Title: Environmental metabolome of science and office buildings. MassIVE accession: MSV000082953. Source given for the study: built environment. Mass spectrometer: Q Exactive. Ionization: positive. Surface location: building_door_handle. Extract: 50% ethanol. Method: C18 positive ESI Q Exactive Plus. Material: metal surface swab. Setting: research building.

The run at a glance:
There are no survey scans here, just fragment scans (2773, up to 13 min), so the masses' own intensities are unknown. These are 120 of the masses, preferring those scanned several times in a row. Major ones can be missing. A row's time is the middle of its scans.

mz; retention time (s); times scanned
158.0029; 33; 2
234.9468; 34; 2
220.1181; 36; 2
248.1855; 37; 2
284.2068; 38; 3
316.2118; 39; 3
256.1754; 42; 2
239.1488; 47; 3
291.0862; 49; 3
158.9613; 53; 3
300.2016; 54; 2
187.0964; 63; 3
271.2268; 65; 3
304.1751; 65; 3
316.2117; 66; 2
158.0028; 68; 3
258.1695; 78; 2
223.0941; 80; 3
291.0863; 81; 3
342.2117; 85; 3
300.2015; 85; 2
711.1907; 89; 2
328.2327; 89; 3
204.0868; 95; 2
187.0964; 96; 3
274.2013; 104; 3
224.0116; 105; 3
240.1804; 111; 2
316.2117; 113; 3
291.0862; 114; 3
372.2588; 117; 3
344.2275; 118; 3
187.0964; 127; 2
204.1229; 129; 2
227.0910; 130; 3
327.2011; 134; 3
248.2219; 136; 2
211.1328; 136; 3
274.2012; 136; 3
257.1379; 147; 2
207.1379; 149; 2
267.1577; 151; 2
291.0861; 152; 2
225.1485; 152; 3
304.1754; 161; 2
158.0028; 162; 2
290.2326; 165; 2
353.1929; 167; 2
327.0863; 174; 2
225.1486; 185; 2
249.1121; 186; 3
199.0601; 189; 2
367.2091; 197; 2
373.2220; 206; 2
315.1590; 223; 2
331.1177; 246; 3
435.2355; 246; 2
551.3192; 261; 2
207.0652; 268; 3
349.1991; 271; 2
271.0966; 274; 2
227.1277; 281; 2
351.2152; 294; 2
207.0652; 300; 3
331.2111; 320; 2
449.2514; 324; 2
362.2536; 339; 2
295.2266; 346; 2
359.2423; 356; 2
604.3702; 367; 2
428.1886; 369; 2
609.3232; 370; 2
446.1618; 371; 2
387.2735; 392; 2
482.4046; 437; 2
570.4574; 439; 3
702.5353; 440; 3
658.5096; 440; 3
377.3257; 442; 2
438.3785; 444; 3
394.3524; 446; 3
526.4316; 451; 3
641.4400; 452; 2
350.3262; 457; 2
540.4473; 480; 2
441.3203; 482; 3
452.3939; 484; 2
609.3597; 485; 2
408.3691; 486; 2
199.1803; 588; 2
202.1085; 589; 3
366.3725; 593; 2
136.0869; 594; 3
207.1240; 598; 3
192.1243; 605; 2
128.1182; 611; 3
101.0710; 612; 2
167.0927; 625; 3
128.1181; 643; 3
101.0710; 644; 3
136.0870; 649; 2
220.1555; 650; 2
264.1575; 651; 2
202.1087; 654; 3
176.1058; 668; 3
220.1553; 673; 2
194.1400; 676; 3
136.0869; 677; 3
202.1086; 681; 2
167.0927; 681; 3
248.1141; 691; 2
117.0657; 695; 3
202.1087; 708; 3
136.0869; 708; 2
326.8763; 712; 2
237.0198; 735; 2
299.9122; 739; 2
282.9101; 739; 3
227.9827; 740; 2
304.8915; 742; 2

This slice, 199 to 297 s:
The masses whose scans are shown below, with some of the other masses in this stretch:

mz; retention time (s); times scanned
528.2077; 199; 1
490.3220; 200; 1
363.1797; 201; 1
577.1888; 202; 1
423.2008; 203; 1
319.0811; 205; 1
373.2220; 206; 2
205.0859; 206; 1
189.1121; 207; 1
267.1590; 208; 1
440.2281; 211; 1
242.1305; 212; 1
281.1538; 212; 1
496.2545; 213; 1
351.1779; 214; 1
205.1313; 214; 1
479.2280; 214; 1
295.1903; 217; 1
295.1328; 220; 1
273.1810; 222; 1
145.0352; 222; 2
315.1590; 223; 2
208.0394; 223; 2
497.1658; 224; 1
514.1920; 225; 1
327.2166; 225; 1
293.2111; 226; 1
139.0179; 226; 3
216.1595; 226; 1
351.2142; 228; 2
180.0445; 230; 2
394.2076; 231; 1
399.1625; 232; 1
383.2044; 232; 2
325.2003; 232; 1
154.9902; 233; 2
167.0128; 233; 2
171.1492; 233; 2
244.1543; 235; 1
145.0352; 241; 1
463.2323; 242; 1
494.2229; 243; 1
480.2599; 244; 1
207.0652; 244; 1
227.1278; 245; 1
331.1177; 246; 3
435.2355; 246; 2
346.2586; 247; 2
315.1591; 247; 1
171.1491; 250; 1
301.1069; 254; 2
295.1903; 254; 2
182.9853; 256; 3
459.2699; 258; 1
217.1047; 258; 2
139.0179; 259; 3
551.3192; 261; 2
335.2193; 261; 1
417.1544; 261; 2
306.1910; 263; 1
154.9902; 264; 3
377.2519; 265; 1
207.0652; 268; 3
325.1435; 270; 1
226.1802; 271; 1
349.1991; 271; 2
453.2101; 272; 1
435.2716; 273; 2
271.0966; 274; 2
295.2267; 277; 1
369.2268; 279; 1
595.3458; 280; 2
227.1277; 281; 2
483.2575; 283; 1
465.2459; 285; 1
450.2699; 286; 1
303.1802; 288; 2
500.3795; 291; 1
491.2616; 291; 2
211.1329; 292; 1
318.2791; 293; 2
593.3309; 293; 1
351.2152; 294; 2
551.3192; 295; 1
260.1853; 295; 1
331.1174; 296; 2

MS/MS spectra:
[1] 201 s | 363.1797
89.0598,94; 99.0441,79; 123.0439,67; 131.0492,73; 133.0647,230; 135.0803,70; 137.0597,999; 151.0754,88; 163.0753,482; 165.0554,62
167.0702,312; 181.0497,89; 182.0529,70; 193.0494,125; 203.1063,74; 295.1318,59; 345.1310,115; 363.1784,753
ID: The ion is C20H27O6+. (p = 1.00).
Peak assignments:
  363.1784 C20H27O6+ precursor
  295.1318 C19H19O3+
  203.1063 C13H15O2+
  193.0494 C10H9O4+
  181.0497 C9H9O4+
  167.0702 C9H11O3+
  165.0554 C9H9O3+
  163.0753 C10H11O2+
  151.0754 C9H11O2+
  137.0597 C8H9O2+
  135.0803 C9H11O+
  133.0647 C9H9O+
  131.0492 C9H7O+
  123.0439 C7H7O2+
  99.0441 C5H7O2+
  89.0598 C4H9O2+

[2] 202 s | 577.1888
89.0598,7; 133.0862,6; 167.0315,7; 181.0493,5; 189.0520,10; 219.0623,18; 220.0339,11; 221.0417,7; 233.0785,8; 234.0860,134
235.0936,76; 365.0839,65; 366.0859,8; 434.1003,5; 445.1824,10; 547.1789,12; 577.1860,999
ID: Likely formula C26H34O13 ([M+Na]+, ion C26H34NaO13+). (p = 0.99). Likely class: Tannins.
Chance of each structure for C26H34O13 [M+Na]+:
  COc1cc(C(=O)OCC2OC(Oc3c(OC)cc(CCCO)cc3OC)C(O)C(O)C2O)cc(OC)c1O (in silico), p=0.20
  other, p=0.80
Peak assignments:
  577.1860 C26H34NaO13+ precursor
  547.1789 C25H32NaO12+ loss of CH2O
  445.1824 C22H30NaO8+
  365.0839 C15H18NaO9+
  235.0936 C11H16NaO4+
  234.0860 C11H15NaO4+•
  233.0785 C11H14NaO4+
  221.0417 C9H10NaO5+
  219.0623 C10H12NaO4+
  189.0520 C9H10NaO3+
  167.0315 C6H8NaO4+
  133.0862 C6H13O3+
  89.0598 C4H9O2+

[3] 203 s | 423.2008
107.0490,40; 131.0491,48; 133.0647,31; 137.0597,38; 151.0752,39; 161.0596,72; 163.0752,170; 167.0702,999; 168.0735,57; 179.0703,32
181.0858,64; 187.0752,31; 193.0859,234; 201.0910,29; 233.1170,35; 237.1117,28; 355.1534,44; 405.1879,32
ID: The ion is C22H31O8+. (p = 1.00). Likely class: Dibenzylbutane lignans.
Peak assignments:
  355.1534 C21H23O5+
  193.0859 C11H13O3+
  181.0858 C10H13O3+
  167.0702 C9H11O3+
  163.0752 C10H11O2+
  161.0596 C10H9O2+
  131.0491 C9H7O+
  107.0490 C7H7O+

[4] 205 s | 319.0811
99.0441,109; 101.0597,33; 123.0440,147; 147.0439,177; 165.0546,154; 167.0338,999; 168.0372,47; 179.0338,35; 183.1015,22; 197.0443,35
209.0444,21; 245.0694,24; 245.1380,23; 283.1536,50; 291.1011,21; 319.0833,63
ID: Likely formula C16H14O7 ([M+H]+, ion C16H15O7+). (p = 0.97). Likely class: Flavonoids.
Chance of each structure for C16H14O7 [M+H]+:
  O=Cc1c(O)cc(O)c2c1OC(c1ccc(O)c(O)c1)C(O)C2, p=0.09
  O=Cc1c(O)cc2c(c1O)CC(O)C(c1ccc(O)c(O)c1)O2, p=0.08
  other, p=0.83
Peak assignments:
  319.0833 C16H15O7+ precursor
  167.0338 C8H7O4+
  165.0546 C9H9O3+
  147.0439 C9H7O2+
  123.0440 C7H7O2+
  99.0441 C5H7O2+

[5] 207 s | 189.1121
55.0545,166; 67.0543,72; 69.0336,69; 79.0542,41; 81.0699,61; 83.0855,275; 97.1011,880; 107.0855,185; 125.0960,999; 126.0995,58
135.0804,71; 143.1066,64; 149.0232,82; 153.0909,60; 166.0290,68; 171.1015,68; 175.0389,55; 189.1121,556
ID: The ion is C9H17O4+. (p = 1.00). Likely class: Fatty Acyls. May be an in-source fragment.
Peak assignments:
  189.1121 C9H17O4+ precursor
  171.1015 C9H15O3+ loss of H2O
  153.0909 C9H13O2+ loss of 2 H2O
  143.1066 C8H15O2+ loss of CH2O2
  135.0804 C9H11O+ loss of 3 H2O
  125.0960 C8H13O+ loss of CH2O2 + H2O
  107.0855 C8H11+
  97.1011 C7H13+ loss of C2H4O4
  83.0855 C6H11+
  81.0699 C6H9+
  79.0542 C6H7+
  69.0336 C4H5O+
  67.0543 C5H7+
  55.0545 C4H7+

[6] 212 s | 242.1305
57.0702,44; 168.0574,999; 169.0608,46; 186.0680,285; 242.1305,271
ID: threo-Dihydrobupropion, CC(NC(C)(C)C)C(O)c1cccc(Cl)c1; C13H20ClNO, [M+H]+. No standard was run. (p = 0.97). Likely class: Benzene and substituted derivatives.
Chance of each structure for C13H20ClNO [M+H]+:
  threo-Dihydrobupropion, CC(NC(C)(C)C)C(O)c1cccc(Cl)c1, p=0.97
  other, p=0.03
Peak assignments:
  242.1305 C13H21ClNO+ precursor
  186.0680 C9H13ClNO+ (piece *NC(C)C(O)c1cccc(Cl)c1)
  168.0574 C9H11ClN+ loss of C4H10O
  57.0702 C4H9+ (piece *C(C)(C)C)

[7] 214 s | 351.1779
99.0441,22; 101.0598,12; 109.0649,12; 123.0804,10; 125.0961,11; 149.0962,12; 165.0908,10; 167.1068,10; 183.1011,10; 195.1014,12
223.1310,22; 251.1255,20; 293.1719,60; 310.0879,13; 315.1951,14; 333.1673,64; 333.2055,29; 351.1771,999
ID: Likely formula C17H28O6 ([M+Na]+, ion C17H28NaO6+). (p = 0.90).
Peak assignments:
  351.1771 C17H28NaO6+ precursor
  333.1673 C17H26NaO5+ loss of H2O
  293.1719 C15H26NaO4+ loss of C2H2O2
  251.1255 C12H20NaO4+
  223.1310 C11H20NaO3+
  195.1014 C11H15O3+
  183.1011 C10H15O3+
  167.1068 C10H15O2+
  165.0908 C10H13O2+
  149.0962 C10H13O+
  125.0961 C8H13O+
  123.0804 C8H11O+
  109.0649 C7H9O+
  101.0598 C5H9O2+
  99.0441 C5H7O2+

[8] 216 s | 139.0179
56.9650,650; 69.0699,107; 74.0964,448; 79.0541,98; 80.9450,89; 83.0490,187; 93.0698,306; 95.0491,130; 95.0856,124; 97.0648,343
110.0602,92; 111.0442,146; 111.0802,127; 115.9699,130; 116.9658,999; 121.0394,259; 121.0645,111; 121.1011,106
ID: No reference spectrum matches. No formula scored well.

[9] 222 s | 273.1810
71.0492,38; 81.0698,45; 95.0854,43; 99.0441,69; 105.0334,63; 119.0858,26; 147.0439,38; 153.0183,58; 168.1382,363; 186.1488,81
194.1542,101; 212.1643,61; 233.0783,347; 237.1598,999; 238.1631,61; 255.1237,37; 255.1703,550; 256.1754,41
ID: Tentative composition C13H25N2O4+. (p = 0.62).
Peak assignments:
  255.1703 C13H23N2O3+ loss of H2O
  237.1598 C13H21N2O2+ loss of 2 H2O
  212.1643 C12H22NO2+ loss of CH3NO2
  194.1542 C12H20NO+ loss of CH5NO3
  186.1488 C10H20NO2+ loss of C3H5NO2
  168.1382 C10H18NO+
  105.0334 C7H5O+
  99.0441 C5H7O2+
  95.0854 C7H11+
  81.0698 C6H9+

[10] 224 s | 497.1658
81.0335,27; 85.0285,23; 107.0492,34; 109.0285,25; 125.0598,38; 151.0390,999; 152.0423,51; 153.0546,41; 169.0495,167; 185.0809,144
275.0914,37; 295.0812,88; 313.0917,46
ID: The ion is C23H29O12+. (p = 1.00). Likely class: Tannins.
Peak assignments:
  313.0917 C14H17O8+
  295.0812 C14H15O7+
  185.0809 C9H13O4+
  169.0495 C8H9O4+
  153.0546 C8H9O3+
  151.0390 C8H7O3+

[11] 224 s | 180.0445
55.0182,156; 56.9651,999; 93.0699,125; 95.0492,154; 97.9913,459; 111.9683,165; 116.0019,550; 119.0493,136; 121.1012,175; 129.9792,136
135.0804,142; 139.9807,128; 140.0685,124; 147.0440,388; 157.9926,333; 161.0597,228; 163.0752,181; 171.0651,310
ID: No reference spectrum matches. No formula scored well. Low-mass fragments fit 55.0182 C3H3O+.

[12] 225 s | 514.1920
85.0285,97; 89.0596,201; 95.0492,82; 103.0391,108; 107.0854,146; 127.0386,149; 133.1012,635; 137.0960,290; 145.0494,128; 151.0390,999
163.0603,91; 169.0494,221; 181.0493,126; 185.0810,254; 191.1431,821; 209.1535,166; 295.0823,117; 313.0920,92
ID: The ion is C23H32NO12+. (p = 0.99). Likely class: Tannins.
Peak assignments:
  313.0920 C14H17O8+
  209.1535 C13H21O2+
  191.1431 C13H19O+
  185.0810 C9H13O4+
  181.0493 C9H9O4+
  169.0494 C8H9O4+
  163.0603 C6H11O5+
  151.0390 C8H7O3+
  145.0494 C6H9O4+
  137.0960 C9H13O+
  133.1012 C10H13+
  127.0386 C6H7O3+
  107.0854 C8H11+
  103.0391 C4H7O3+
  95.0492 C6H7O+
  89.0596 C4H9O2+
  85.0285 C4H5O2+

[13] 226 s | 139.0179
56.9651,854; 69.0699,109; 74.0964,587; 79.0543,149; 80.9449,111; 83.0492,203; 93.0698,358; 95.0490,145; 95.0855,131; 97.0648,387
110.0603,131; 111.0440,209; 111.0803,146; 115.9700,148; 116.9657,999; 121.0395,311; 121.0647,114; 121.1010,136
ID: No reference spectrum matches. No formula scored well.

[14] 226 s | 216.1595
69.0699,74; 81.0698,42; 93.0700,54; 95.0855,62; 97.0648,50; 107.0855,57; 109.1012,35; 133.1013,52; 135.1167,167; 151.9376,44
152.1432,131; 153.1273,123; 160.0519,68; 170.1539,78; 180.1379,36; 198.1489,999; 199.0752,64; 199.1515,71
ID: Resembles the [M+H]+ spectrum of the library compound (CCCC(C)CC(CN)CC(=O)O, m/z 188.1645); the precursor differs by +CO. So [M+H]+ of C11H21NO3. The formula is firmer than the structure.
Peak assignments:
  198.1489 C11H20NO2+ loss of H2O
  180.1379 C11H18NO+ loss of 2 H2O
  170.1539 C10H20NO+ loss of CH2O2
  153.1273 C10H17O+ loss of CH5NO2
  152.1432 C10H18N+ loss of CH2O2 + H2O
  135.1167 C10H15+
  109.1012 C8H13+
  107.0855 C8H11+
  97.0648 C6H9O+
  95.0855 C7H11+
  93.0700 C7H9+
  81.0698 C6H9+
  69.0699 C5H9+

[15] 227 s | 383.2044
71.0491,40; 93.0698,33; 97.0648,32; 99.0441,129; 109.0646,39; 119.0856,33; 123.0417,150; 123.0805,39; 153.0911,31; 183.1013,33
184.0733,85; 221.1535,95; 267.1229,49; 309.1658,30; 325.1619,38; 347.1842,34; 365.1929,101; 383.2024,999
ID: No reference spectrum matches. Tentative formulas, best first: C18H32NaO7+, score 0.46. Losses from the precursor: H2O to 365.1929, 2 H2O to 347.1842. Low-mass fragments fit 153.0911 C9H13O2+, 123.0805 C8H11O+, 119.0856 C9H11+, 109.0646 C7H9O+, 99.0441 C5H7O2+, 97.0648 C6H9O+, 93.0698 C7H9+, 71.0491 C4H7O+.

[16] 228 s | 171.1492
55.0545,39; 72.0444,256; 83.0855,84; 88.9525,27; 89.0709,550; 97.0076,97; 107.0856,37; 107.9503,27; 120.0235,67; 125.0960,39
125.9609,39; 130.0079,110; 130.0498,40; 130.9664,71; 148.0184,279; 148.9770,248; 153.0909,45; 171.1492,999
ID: Tentatively 3-Cyclohexyl-1,1-dimethylurea, CN(C)C(=O)NC1CCCCC1 or a related isomer (C9H18N2O, [M+H]+). (p = 0.57).
Chance of each structure for C9H18N2O [M+H]+:
  3-Cyclohexyl-1,1-dimethylurea, CN(C)C(=O)NC1CCCCC1, p=0.48
  other, p=0.52
Peak assignments:
  171.1492 C9H19N2O+ precursor
  125.0960 C8H13O+ loss of CH6N2
  107.0856 C8H11+
  89.0709 C3H9N2O+ loss of C6H10
  83.0855 C6H11+ loss of C3H8N2O
  72.0444 C3H6NO+ loss of C6H13N
  55.0545 C4H7+

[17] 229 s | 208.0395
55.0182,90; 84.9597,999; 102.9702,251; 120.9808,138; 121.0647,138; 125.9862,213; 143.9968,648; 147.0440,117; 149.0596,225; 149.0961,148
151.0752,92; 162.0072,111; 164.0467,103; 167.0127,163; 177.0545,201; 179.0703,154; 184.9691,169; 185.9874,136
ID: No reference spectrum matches. No formula scored well. Low-mass fragments fit 55.0182 C3H3O+.

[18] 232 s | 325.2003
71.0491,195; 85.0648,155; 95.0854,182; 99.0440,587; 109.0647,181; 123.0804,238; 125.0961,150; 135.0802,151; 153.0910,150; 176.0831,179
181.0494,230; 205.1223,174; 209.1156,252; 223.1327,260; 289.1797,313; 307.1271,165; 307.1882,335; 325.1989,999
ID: Tentative composition C18H29O5+. (p = 0.88).
Peak assignments:
  325.1989 C18H29O5+ precursor
  289.1797 C18H25O3+ loss of 2 H2O
  223.1327 C13H19O3+
  205.1223 C13H17O2+
  181.0494 C9H9O4+
  176.0831 C11H12O2+•
  153.0910 C9H13O2+
  135.0802 C9H11O+
  125.0961 C8H13O+
  123.0804 C8H11O+
  109.0647 C7H9O+
  99.0440 C5H7O2+
  95.0854 C7H11+
  85.0648 C5H9O+
  71.0491 C4H7O+

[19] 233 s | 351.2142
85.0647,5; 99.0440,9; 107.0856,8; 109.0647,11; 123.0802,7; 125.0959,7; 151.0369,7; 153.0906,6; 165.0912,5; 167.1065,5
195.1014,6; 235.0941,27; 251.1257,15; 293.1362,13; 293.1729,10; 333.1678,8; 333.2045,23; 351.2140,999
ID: Tentative composition C18H32NaO5+. (p = 0.61).
Peak assignments:
  351.2140 C18H32NaO5+ precursor
  333.2045 C18H30NaO4+ loss of H2O
  293.1729 C15H26NaO4+ loss of C3H6O
  293.1362 C14H22NaO5+ loss of C4H10
  251.1257 C12H20NaO4+
  235.0941 C11H16NaO4+
  195.1014 C11H15O3+
  167.1065 C10H15O2+
  165.0912 C10H13O2+
  153.0906 C9H13O2+
  151.0369 C6H8NaO3+
  125.0959 C8H13O+
  123.0802 C8H11O+
  109.0647 C7H9O+
  107.0856 C8H11+
  99.0440 C5H7O2+
  85.0647 C5H9O+

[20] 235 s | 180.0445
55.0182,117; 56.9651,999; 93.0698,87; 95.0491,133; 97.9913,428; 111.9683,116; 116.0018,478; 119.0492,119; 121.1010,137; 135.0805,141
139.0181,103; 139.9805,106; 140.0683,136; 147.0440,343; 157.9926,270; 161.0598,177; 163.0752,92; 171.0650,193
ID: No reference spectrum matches. No formula scored well. Low-mass fragments fit 55.0182 C3H3O+.

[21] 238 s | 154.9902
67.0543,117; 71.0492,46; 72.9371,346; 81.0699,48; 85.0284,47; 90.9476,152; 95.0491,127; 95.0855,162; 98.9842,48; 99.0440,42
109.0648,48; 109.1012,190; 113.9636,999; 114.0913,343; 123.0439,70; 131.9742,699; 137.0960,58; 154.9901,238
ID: Likely iron adduct ion: FeC4H7N2O+. (p = 0.93)

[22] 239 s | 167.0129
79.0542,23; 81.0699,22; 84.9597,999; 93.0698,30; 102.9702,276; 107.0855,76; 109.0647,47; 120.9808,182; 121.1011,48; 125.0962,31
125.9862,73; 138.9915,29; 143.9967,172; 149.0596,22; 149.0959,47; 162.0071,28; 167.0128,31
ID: Likely inorganic or metal-containing ion. (p = 0.80)

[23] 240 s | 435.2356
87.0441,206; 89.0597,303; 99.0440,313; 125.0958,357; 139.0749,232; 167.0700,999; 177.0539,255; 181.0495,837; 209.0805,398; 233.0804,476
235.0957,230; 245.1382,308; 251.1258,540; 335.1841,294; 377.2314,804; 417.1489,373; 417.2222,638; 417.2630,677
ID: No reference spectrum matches. Tentative formulas, best first: C22H36NaO7+, score 0.77. If right, neutral C22H36O7, [M+Na]+. Assuming C22H36NaO7+: assigned ions: 377.2314 C22H33O5+, 335.1841 C19H27O5+, 251.1258 C12H20NaO4+, 245.1382 C12H21O5+, 235.0957 C13H15O4+, 233.0804 C13H13O4+, 209.0805 C11H13O4+, 181.0495 C9H9O4+, 177.0539 C10H9O3+, 167.0700 C9H11O3+, 139.0749 C8H11O2+, 125.0958 C8H13O+, 99.0440 C5H7O2+, 89.0597 C4H9O2+, 87.0441 C4H7O2+.

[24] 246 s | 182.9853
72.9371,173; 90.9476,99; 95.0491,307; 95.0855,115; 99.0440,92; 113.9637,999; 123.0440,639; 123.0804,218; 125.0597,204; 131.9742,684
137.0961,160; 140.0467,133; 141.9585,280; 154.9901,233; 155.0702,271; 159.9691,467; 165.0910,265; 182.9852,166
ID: Likely iron adduct ion: FeC5H7N2O2+. (p = 0.88)

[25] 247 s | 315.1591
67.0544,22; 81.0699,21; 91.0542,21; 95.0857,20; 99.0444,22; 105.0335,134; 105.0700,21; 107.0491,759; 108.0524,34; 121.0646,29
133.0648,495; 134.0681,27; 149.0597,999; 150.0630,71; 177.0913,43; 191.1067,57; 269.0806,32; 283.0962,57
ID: Likely Platyphyllonol, O=C(CCc1ccc(O)cc1)CC(O)CCc1ccc(O)cc1 or a close isomer (C19H22O4, [M+H]+). (p = 0.83). Likely class: Diarylheptanoids.
Chance of each structure for C19H22O4 [M+H]+:
  Platyphyllonol, O=C(CCc1ccc(O)cc1)CC(O)CCc1ccc(O)cc1, p=0.18
  other, p=0.82
Peak assignments:
  191.1067 C12H15O2+
  177.0913 C11H13O2+
  149.0597 C9H9O2+
  133.0648 C9H9O+
  107.0491 C7H7O+
  105.0335 C7H5O+

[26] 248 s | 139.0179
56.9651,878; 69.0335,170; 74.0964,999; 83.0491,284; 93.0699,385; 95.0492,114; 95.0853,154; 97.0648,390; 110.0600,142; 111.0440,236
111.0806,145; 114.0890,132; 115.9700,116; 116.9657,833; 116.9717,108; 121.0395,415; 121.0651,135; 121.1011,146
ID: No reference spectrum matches. No formula scored well.

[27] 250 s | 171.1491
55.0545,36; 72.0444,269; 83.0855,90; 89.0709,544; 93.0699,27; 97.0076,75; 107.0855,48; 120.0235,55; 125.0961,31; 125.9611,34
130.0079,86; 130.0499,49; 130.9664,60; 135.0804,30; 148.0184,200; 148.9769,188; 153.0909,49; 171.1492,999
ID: Tentatively 3-Cyclohexyl-1,1-dimethylurea, CN(C)C(=O)NC1CCCCC1 or a related isomer (C9H18N2O, [M+H]+). (p = 0.57).
Chance of each structure for C9H18N2O [M+H]+:
  3-Cyclohexyl-1,1-dimethylurea, CN(C)C(=O)NC1CCCCC1, p=0.48
  other, p=0.52
Peak assignments:
  171.1492 C9H19N2O+ precursor
  125.0961 C8H13O+ loss of CH6N2
  107.0855 C8H11+
  93.0699 C7H9+
  89.0709 C3H9N2O+ loss of C6H10
  83.0855 C6H11+ loss of C3H8N2O
  72.0444 C3H6NO+ loss of C6H13N
  55.0545 C4H7+

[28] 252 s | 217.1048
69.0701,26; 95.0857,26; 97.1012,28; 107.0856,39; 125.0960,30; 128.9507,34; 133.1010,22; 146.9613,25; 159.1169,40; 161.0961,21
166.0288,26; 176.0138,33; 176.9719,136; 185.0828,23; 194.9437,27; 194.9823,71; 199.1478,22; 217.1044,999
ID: Tentative composition C8H18NaO5+. This spectrum alone may not be enough to confirm it.

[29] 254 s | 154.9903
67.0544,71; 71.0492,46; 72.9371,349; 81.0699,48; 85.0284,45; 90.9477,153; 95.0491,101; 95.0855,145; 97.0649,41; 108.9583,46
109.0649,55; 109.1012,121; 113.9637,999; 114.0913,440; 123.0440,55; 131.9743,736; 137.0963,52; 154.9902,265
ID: Likely iron adduct ion: FeC4H7N2O+. (p = 0.93)

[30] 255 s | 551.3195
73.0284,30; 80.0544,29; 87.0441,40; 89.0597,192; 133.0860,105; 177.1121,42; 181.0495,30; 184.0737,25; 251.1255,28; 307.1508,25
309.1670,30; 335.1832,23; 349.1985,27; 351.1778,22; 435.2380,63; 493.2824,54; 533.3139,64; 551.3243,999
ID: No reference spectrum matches. No formula scored well. Low-mass fragments fit 133.0860 C6H13O3+, 89.0597 C4H9O2+, 87.0441 C4H7O2+, 73.0284 C3H5O2+.

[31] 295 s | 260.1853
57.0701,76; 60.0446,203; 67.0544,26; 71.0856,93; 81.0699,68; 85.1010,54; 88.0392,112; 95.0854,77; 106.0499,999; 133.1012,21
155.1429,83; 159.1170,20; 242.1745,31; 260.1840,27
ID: [M+H]+, C13H25NO4, CCCCCCCCCC(=O)NC(CO)C(=O)O, Ser-C10:0 [level 2] Regioisomers cannot be ruled out by MS2.
Peak assignments:
  260.1840 C13H26NO4+ precursor
  242.1745 C13H24NO3+ loss of H2O
  155.1429 C10H19O+ (piece *C(=O)CCCCCCCCC)
  106.0499 C3H8NO3+
  95.0854 C7H11+
  88.0392 C3H6NO2+
  85.1010 C6H13+ (piece *CCCCCC)
  81.0699 C6H9+
  71.0856 C5H11+ (piece *CCCCC)
  67.0544 C5H7+
  60.0446 C2H6NO+
  57.0701 C4H9+ (piece *CCCC)

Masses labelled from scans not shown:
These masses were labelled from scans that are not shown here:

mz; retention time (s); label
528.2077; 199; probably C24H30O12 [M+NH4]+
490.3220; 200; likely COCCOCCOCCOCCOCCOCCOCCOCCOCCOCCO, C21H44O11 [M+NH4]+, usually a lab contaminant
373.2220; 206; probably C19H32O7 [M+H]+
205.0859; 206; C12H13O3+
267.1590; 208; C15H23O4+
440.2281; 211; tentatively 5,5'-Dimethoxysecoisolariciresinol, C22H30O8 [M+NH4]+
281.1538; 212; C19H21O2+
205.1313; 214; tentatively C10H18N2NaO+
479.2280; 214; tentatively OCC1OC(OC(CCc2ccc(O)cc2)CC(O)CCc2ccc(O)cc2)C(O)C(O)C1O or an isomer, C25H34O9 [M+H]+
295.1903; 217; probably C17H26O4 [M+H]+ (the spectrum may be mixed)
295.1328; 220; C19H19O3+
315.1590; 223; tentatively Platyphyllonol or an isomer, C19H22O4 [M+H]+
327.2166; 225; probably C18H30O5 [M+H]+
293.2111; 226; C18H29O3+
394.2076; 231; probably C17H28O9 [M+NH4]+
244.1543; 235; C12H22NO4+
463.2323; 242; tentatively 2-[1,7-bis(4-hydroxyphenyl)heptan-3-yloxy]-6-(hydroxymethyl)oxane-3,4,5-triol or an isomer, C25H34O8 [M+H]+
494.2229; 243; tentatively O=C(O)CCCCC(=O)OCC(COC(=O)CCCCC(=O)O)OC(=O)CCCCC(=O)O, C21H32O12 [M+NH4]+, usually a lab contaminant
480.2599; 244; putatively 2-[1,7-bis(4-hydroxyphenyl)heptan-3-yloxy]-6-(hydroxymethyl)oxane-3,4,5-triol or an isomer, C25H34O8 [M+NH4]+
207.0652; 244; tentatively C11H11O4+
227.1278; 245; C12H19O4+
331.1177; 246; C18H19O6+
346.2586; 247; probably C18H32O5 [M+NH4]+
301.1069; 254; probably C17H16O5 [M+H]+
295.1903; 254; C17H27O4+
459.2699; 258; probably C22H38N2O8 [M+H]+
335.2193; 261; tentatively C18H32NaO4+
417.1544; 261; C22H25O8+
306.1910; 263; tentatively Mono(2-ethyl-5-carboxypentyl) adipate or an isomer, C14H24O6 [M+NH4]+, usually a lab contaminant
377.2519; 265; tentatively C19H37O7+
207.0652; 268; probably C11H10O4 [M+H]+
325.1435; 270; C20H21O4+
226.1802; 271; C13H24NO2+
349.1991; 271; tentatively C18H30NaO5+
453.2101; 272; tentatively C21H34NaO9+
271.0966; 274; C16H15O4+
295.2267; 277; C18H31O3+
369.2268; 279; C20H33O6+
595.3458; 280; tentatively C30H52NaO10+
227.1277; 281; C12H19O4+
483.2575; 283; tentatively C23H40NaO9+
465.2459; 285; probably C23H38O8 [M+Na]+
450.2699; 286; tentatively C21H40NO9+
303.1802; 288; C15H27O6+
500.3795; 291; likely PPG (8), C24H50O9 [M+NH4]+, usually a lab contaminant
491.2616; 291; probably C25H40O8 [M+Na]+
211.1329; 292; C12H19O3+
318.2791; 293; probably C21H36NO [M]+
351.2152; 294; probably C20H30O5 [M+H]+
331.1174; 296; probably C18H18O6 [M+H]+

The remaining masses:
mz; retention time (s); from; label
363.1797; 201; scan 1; C20H27O6+
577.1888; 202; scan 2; probably C26H34O13 [M+Na]+
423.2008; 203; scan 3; C22H31O8+
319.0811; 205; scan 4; probably C16H14O7 [M+H]+
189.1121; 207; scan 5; C9H17O4+
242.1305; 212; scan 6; threo-Dihydrobupropion, C13H20ClNO [M+H]+
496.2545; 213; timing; probably [M+NH4]+ of the molecule that gives 479.2280 (C25H34O9)
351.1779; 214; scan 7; probably C17H28O6 [M+Na]+
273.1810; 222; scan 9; tentatively C13H25N2O4+
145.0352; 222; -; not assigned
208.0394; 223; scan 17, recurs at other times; not assigned (perhaps background, or a peak's tail)
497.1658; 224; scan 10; C23H29O12+
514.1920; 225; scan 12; C23H32NO12+
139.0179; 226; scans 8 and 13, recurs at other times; not assigned (perhaps background, or a peak's tail)
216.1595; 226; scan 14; probably C11H21NO3 [M+H]+
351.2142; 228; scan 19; tentatively C18H32NaO5+
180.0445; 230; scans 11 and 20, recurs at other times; not assigned (perhaps background, or a peak's tail)
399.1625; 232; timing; probably [M+Na]+ of the molecule that gives 394.2076 (C17H28O9)
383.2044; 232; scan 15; not assigned
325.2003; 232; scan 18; tentatively C18H29O5+
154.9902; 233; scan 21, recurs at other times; probably an iron adduct ion (perhaps background, or a peak's tail)
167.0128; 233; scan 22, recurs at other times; probably an inorganic or metal-containing ion (perhaps background, or a peak's tail)
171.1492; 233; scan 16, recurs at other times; tentatively 3-Cyclohexyl-1,1-dimethylurea or an isomer, C9H18N2O [M+H]+ (perhaps background, or a peak's tail)
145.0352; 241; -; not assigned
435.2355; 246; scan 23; not assigned
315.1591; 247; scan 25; likely Platyphyllonol or an isomer, C19H22O4 [M+H]+
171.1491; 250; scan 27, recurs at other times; tentatively 3-Cyclohexyl-1,1-dimethylurea or an isomer, C9H18N2O [M+H]+ (perhaps background, or a peak's tail)
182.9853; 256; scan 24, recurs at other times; probably an iron adduct ion (perhaps background, or a peak's tail)
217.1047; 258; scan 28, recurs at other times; tentatively C8H18NaO5+ (perhaps background, or a peak's tail)
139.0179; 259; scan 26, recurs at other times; not assigned (perhaps background, or a peak's tail)
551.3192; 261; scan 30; not assigned
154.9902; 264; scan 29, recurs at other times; probably an iron adduct ion (perhaps background, or a peak's tail)
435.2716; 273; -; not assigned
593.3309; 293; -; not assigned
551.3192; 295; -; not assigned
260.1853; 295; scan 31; putatively Ser-C10:0, C13H25NO4 [M+H]+

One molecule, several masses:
- At 214 s, 2 masses probably come from one molecule, tentatively OCC1OC(OC(CCc2ccc(O)cc2)CC(O)CCc2ccc(O)cc2)C(O)C(O)C1O or an isomer (C25H34O9): 479.2280 [M+H]+ and 496.2545 [M+NH4]+.
- At 231 s, 2 masses probably come from one molecule, C17H28O9: 394.2076 [M+NH4]+ and 399.1625 [M+Na]+.